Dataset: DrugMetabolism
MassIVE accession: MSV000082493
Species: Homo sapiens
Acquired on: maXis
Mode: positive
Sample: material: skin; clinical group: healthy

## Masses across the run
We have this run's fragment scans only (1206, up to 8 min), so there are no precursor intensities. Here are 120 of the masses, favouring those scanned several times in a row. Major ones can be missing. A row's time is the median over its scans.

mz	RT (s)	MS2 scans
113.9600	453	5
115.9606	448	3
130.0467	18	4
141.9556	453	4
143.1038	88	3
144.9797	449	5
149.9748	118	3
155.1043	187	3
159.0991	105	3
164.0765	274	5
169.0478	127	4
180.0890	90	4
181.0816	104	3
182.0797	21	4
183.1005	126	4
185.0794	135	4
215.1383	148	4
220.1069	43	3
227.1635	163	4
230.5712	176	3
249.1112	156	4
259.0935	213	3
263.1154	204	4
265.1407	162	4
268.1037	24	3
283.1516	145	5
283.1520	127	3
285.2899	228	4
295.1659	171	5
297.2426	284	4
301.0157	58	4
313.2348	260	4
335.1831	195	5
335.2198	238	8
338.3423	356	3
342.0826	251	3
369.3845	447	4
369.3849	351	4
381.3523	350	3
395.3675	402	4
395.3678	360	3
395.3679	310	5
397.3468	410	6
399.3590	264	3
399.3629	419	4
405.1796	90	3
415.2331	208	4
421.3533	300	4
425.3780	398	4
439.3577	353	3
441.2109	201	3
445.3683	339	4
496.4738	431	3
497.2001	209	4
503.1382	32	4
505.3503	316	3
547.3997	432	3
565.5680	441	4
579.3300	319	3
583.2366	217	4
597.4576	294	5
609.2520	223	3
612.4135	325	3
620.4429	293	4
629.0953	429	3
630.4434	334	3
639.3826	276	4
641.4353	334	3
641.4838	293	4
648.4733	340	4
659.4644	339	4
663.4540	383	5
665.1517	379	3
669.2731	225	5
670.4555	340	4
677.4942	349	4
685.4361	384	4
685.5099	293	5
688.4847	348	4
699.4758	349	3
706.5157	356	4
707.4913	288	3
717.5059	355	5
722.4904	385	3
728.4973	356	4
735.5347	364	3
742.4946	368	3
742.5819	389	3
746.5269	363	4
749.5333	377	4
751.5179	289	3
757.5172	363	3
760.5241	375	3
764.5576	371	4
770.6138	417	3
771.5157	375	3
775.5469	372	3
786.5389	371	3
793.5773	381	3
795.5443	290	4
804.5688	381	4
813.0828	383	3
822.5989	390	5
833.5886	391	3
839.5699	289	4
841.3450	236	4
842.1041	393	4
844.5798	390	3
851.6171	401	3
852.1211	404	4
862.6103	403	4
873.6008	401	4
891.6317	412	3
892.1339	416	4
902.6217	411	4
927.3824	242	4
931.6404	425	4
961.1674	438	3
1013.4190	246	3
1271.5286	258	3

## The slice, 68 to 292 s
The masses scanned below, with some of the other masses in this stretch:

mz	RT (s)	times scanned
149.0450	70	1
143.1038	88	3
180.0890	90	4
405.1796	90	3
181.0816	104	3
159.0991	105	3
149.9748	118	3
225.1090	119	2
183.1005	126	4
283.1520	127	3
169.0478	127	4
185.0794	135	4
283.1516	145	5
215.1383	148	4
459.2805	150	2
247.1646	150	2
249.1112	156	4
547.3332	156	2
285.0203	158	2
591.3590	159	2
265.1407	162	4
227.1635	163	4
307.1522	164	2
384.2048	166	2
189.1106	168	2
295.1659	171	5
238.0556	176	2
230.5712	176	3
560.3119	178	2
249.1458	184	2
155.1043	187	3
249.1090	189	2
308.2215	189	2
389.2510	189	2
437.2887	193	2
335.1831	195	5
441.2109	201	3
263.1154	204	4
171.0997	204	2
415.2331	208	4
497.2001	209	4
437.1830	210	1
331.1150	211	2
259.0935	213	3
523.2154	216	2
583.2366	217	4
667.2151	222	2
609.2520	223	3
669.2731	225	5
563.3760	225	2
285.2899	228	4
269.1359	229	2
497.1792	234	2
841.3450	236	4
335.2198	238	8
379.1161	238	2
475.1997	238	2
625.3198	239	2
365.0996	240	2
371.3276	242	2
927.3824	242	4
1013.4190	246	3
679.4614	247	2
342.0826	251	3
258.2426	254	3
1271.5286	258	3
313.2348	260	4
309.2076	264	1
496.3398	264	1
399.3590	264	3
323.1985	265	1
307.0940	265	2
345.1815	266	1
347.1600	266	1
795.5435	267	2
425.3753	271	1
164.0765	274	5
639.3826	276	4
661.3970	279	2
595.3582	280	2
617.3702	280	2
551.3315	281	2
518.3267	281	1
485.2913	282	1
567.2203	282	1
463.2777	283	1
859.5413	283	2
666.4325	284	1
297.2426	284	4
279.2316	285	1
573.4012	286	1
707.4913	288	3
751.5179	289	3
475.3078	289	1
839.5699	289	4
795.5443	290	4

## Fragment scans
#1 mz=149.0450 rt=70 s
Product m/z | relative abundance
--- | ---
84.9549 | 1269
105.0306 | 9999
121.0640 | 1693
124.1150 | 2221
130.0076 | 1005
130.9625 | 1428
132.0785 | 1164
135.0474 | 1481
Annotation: Tentative formulas, best first: C6H5N4O+, score 0.15.

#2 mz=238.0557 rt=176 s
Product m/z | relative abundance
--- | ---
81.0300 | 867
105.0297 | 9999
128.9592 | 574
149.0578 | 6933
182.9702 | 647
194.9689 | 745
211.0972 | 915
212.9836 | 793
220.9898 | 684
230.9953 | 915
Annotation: Unassigned.

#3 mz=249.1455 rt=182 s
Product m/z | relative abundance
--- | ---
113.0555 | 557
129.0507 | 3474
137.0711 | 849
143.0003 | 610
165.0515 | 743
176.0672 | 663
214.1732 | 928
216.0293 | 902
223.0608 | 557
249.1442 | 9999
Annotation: Tentative composition C13H22NaO3+. This ion alone may not settle the call.

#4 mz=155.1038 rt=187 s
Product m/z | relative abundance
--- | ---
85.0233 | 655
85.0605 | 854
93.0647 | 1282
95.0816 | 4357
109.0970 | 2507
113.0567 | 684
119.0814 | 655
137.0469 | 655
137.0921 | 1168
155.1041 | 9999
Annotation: Losses from the precursor: H2O to 137.0921, C3H6 to 113.0567, CH2O2 to 109.0970, C2H4O2 to 95.0816.

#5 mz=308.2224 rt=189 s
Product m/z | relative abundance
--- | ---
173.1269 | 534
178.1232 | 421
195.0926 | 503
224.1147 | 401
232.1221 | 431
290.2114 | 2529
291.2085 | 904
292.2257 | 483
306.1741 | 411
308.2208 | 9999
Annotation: Tentative composition C18H30NO3+.

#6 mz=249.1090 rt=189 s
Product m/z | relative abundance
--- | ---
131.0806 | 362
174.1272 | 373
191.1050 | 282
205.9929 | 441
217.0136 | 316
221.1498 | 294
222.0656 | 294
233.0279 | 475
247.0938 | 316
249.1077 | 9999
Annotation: Ion formula C12H18NaO4+; adduct and structure open. This ion alone may not settle the call.

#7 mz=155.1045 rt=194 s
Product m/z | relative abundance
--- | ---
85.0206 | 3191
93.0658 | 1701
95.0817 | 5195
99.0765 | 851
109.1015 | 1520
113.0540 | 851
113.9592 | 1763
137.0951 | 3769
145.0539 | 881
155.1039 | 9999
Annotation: Tentative composition C7H16NaO2+. This scan alone may not settle the call.

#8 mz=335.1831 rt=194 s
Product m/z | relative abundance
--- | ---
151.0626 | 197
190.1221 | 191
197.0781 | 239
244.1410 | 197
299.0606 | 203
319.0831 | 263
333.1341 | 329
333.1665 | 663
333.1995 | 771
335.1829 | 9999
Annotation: Tentative composition C17H28NaO5+. This ion alone may not settle the call.

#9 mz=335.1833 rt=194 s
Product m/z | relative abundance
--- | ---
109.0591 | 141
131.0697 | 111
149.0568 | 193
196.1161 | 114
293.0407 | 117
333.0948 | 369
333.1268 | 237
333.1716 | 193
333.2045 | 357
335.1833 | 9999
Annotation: Tentative composition C17H28NaO5+. This ion alone may not settle the call.

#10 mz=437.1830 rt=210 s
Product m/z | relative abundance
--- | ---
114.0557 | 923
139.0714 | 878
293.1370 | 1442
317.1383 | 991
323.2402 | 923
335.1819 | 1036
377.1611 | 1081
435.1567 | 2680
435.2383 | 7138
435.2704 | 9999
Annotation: Tentative composition C20H30NaO9+. This scan alone may not settle the call. Much of the strong signal is not assigned to this ion.

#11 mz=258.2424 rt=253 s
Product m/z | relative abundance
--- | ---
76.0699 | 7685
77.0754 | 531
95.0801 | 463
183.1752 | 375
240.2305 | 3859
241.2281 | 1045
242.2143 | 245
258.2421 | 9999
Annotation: C15H32NO2+; most likely C15H31NO2 as [M+H]+. No structure assigned.

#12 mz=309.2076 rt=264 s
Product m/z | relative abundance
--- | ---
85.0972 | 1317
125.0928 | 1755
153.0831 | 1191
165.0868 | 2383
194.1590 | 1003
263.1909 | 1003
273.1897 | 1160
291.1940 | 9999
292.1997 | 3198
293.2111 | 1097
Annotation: Tentative composition C18H29O4+. This scan alone may not settle the call.

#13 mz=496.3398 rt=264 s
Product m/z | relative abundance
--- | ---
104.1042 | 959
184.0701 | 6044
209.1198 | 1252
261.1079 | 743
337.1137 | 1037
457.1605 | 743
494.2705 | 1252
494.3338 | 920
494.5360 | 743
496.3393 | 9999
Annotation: Tentative composition C24H51NO7P+.

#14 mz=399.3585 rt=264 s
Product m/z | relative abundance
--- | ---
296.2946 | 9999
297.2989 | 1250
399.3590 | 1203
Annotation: Likely pendecamaine, CCCCCCCCCCCCCCCC(=O)NCCC[N+](C)(C)CC(=O)[O-] or a close isomer (C23H46N2O3, [M+H]+).
Peak formulas, by exact mass:
  399.3590 = C23H47N2O3+ (precursor)
  296.2946 = C19H38NO+ (loss of C4H9NO2)

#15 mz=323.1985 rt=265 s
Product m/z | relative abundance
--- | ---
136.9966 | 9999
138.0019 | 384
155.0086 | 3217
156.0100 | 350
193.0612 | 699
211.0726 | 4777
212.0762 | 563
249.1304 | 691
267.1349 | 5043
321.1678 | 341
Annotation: C15H32O5P+; most likely C15H31O5P as [M+H]+. No structure assigned. This scan alone may not settle the call.
Peak formulas, by exact mass:
  267.1349 = C11H24O5P+ (loss of C4H8)
  211.0726 = C7H16O5P+ (loss of C8H16)
  193.0612 = C7H14O4P+ (loss of C8H18O)
  155.0086 = C3H8O5P+ (loss of C12H24)

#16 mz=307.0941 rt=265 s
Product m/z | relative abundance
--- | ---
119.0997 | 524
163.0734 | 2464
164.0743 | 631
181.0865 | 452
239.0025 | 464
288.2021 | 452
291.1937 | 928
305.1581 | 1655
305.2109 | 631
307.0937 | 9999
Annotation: Tentative composition C17H16NaO4+. This scan alone may not settle the call.

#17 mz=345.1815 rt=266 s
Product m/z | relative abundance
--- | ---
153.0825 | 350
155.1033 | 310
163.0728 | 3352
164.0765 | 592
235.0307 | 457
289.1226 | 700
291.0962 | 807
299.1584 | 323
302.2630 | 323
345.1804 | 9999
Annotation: Appears at about the same time as scan 15, and the two masses fit one molecule, C15H31O5P, as [M+H]+ there and [M+Na]+ here. From this scan alone: Tentative composition C19H25N2O4+. This scan alone may not settle the call.

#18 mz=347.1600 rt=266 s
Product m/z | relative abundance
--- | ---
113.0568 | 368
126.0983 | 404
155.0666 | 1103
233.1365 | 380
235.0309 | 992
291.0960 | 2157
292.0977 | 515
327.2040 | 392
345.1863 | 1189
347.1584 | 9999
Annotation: Tentative composition C14H29NaO6P+. This scan alone may not settle the call.

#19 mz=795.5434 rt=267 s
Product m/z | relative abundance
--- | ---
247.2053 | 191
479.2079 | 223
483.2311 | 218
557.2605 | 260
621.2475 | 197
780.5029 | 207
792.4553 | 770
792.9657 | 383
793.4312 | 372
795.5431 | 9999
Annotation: Ion formula C39H80NaO14+; adduct and structure open. This ion alone may not settle the call.

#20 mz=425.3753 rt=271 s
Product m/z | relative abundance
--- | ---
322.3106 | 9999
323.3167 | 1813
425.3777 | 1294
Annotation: [M+H]+ of C25H48N2O3; a weak lead is CCCCCCCCC=CCCCCCCCC(=O)NCCC[N+](C)(C)CC(=O)[O-] or something close to it.
Peak formulas, by exact mass:
  322.3106 = C21H40NO+ (loss of C4H9NO2)

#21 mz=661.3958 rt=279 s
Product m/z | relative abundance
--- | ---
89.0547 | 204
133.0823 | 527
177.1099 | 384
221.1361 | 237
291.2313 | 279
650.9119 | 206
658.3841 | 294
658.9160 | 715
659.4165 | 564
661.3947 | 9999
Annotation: Unassigned.

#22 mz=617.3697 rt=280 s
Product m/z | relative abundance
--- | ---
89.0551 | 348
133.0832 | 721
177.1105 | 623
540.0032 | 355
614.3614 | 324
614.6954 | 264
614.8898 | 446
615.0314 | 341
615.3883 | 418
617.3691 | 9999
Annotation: Tentative composition C28H57O14+. This scan alone may not settle the call.

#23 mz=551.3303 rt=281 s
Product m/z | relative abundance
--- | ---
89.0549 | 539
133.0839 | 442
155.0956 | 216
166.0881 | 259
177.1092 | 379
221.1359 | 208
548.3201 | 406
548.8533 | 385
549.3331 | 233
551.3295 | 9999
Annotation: No annotation.

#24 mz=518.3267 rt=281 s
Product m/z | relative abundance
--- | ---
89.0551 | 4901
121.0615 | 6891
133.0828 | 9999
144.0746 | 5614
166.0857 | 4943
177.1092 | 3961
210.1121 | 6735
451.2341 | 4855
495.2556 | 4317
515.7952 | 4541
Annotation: Low-mass fragments fit 144.0746 C5H10N3O2+.

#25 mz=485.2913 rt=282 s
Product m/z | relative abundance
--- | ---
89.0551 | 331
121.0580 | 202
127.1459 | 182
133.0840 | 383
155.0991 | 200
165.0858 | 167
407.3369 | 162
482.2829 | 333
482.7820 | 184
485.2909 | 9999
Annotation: Low-mass fragments fit 127.1459 C9H19+.

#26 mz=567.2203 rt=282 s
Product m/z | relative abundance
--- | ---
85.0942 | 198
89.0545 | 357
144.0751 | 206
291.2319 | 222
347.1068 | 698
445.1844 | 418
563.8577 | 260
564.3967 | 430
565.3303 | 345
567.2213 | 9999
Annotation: Tentative composition C29H36NaO10+. This scan alone may not settle the call.

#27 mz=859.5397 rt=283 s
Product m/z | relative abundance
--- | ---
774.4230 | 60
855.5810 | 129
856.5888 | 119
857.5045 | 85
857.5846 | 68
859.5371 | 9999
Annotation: Tentative composition C43H80NaO15+. This scan alone may not settle the call.

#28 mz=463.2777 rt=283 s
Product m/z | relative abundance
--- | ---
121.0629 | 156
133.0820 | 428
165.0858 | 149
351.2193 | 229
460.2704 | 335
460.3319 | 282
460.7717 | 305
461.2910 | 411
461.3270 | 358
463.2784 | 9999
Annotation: Unassigned.

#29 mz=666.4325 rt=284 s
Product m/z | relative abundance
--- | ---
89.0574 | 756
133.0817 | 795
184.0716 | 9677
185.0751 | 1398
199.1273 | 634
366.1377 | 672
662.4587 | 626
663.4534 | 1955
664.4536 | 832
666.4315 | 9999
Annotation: Tentative composition C33H65NO10P+.
Peak formulas, by exact mass:
  666.4315 = C33H65NO10P+ (precursor)
  184.0716 = C5H15NO4P+

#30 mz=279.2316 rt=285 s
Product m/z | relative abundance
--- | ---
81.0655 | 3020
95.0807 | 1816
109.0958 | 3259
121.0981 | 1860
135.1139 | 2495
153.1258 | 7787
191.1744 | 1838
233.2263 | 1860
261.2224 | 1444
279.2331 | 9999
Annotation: Tentative composition C18H31O2+.

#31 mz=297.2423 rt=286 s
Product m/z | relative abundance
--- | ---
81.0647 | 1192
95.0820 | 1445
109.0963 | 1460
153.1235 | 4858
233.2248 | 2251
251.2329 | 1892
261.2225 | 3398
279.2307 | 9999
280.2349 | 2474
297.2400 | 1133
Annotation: C18H33O3+; most likely C18H32O3 as [M+H]+. No structure assigned.
Peak formulas, by exact mass:
  297.2400 = C18H33O3+ (precursor)
  279.2307 = C18H31O2+ (loss of H2O)
  261.2225 = C18H29O+ (loss of 2 H2O)
  233.2248 = C17H29+ (loss of CH2O2 + H2O)

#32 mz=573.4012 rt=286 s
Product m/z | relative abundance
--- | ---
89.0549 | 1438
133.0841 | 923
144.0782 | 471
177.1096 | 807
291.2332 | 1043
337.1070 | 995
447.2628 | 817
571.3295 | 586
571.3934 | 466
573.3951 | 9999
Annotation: Tentative composition C31H57O9+. This scan alone may not settle the call.

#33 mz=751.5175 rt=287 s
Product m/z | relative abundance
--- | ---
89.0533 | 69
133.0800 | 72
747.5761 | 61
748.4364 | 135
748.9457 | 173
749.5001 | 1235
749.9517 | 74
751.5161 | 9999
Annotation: Ion formula C37H76NaO13+; adduct and structure open. This ion alone may not settle the call.

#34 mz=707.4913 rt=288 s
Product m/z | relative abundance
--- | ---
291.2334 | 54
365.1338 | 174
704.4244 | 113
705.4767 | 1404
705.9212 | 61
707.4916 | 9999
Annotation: Ion formula C35H72NaO12+; adduct and structure open. This ion alone may not settle the call.

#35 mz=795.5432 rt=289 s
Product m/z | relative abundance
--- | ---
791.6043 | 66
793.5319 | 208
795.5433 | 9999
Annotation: Tentative composition C39H80NaO14+. This ion alone may not settle the call.

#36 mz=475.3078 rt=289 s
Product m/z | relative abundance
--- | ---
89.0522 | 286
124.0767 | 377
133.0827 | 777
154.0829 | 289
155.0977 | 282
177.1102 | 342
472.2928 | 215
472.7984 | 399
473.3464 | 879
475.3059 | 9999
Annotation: Low-mass fragments fit 124.0767 C7H10NO+.

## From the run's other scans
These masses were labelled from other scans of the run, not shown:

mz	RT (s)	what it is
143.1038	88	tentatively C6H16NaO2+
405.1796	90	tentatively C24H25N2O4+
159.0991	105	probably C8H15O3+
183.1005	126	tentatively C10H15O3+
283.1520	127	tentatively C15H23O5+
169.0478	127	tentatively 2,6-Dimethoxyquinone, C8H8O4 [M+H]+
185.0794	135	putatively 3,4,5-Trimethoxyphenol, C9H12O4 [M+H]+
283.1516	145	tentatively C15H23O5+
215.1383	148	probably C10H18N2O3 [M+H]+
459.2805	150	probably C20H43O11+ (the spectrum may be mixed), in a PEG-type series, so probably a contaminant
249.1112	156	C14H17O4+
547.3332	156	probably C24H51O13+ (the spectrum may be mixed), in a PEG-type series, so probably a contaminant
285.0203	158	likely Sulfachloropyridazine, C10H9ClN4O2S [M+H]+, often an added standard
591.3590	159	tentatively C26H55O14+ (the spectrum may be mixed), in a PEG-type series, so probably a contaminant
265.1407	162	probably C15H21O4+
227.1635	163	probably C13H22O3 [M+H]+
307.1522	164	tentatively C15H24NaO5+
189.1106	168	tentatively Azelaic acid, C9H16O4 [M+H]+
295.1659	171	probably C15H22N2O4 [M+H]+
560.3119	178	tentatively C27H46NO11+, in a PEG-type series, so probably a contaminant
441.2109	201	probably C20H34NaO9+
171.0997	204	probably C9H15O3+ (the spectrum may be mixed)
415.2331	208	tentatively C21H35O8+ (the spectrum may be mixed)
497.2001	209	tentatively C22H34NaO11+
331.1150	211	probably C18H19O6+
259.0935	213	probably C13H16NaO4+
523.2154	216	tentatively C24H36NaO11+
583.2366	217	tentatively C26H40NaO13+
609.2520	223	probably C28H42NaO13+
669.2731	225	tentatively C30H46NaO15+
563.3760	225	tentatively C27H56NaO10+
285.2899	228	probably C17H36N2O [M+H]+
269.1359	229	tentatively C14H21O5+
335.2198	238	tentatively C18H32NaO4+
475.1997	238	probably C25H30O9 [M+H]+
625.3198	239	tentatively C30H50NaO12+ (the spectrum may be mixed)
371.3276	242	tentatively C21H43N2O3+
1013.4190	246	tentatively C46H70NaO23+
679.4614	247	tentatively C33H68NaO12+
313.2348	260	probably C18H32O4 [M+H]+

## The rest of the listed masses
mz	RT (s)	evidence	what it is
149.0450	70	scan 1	unassigned
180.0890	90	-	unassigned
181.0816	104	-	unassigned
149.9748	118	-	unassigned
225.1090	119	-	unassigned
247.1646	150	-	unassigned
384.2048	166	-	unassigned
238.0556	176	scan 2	unassigned
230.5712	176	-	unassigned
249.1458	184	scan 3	tentatively C13H22NaO3+
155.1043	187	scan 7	tentatively C7H16NaO2+
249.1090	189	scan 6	probably C12H18NaO4+
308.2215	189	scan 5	tentatively C18H30NO3+
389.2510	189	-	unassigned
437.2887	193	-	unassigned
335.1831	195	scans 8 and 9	tentatively C17H28NaO5+
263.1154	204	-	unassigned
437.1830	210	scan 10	tentatively C20H30NaO9+ (the spectrum may be mixed)
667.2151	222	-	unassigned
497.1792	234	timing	probably [M+Na]+ of the molecule that gives 475.1997 (C25H30O9)
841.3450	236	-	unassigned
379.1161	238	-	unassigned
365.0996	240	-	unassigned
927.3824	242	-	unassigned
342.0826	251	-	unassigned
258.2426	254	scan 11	probably C15H31NO2 [M+H]+
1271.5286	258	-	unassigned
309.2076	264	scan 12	tentatively C18H29O4+
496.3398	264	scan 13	tentatively C24H51NO7P+
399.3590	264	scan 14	likely pendecamaine or an isomer, C23H46N2O3 [M+H]+, usually a lab contaminant
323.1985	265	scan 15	probably C15H31O5P [M+H]+
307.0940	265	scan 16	tentatively C17H16NaO4+
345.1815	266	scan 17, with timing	tentatively C19H25N2O4+, though it may just be [M+Na]+ of the molecule that gives 323.1985 (C15H31O5P)
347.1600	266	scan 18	tentatively C14H29NaO6P+
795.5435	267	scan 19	probably C39H80NaO14+
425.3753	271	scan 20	tentatively CCCCCCCCC=CCCCCCCCC(=O)NCCC[N+](C)(C)CC(=O)[O-] or an isomer, C25H48N2O3 [M+H]+, usually a lab contaminant
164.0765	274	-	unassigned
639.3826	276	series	probably an ethoxylated polymer, in a series 44.026 Da apart in neutral mass
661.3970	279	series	probably an ethoxylated polymer, in a series 44.026 Da apart in neutral mass
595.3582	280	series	probably an ethoxylated polymer, in a series 44.026 Da apart in neutral mass
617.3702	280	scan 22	tentatively C28H57O14+, in a PEG-type series, so probably a contaminant
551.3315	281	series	probably an ethoxylated polymer, in a series 44.026 Da apart in neutral mass
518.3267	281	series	probably an ethoxylated polymer, in a series 44.026 Da apart in neutral mass
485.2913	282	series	probably an ethoxylated polymer, in a series 44.026 Da apart in neutral mass
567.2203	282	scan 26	tentatively C29H36NaO10+
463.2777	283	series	probably an ethoxylated polymer, in a series 44.026 Da apart in neutral mass
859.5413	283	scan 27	tentatively C43H80NaO15+, in a PEG-type series, so probably a contaminant
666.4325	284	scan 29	tentatively C33H65NO10P+
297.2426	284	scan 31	probably C18H32O3 [M+H]+
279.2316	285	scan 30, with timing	probably [M+H-H2O]+ of the molecule that gives 297.2426 (C18H32O3)
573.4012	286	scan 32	tentatively C31H57O9+
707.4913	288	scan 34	probably C35H72NaO12+
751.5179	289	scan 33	probably C37H76NaO13+
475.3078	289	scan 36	unassigned
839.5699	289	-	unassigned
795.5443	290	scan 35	tentatively C39H80NaO14+

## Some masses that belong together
- At 238 s, 2 masses probably come from one molecule, C25H30O9: 475.1997 [M+H]+ and 497.1792 [M+Na]+.
- At 284 s, 2 masses probably come from one molecule, C18H32O3: 297.2426 [M+H]+ and 279.2316 [M+H-H2O]+.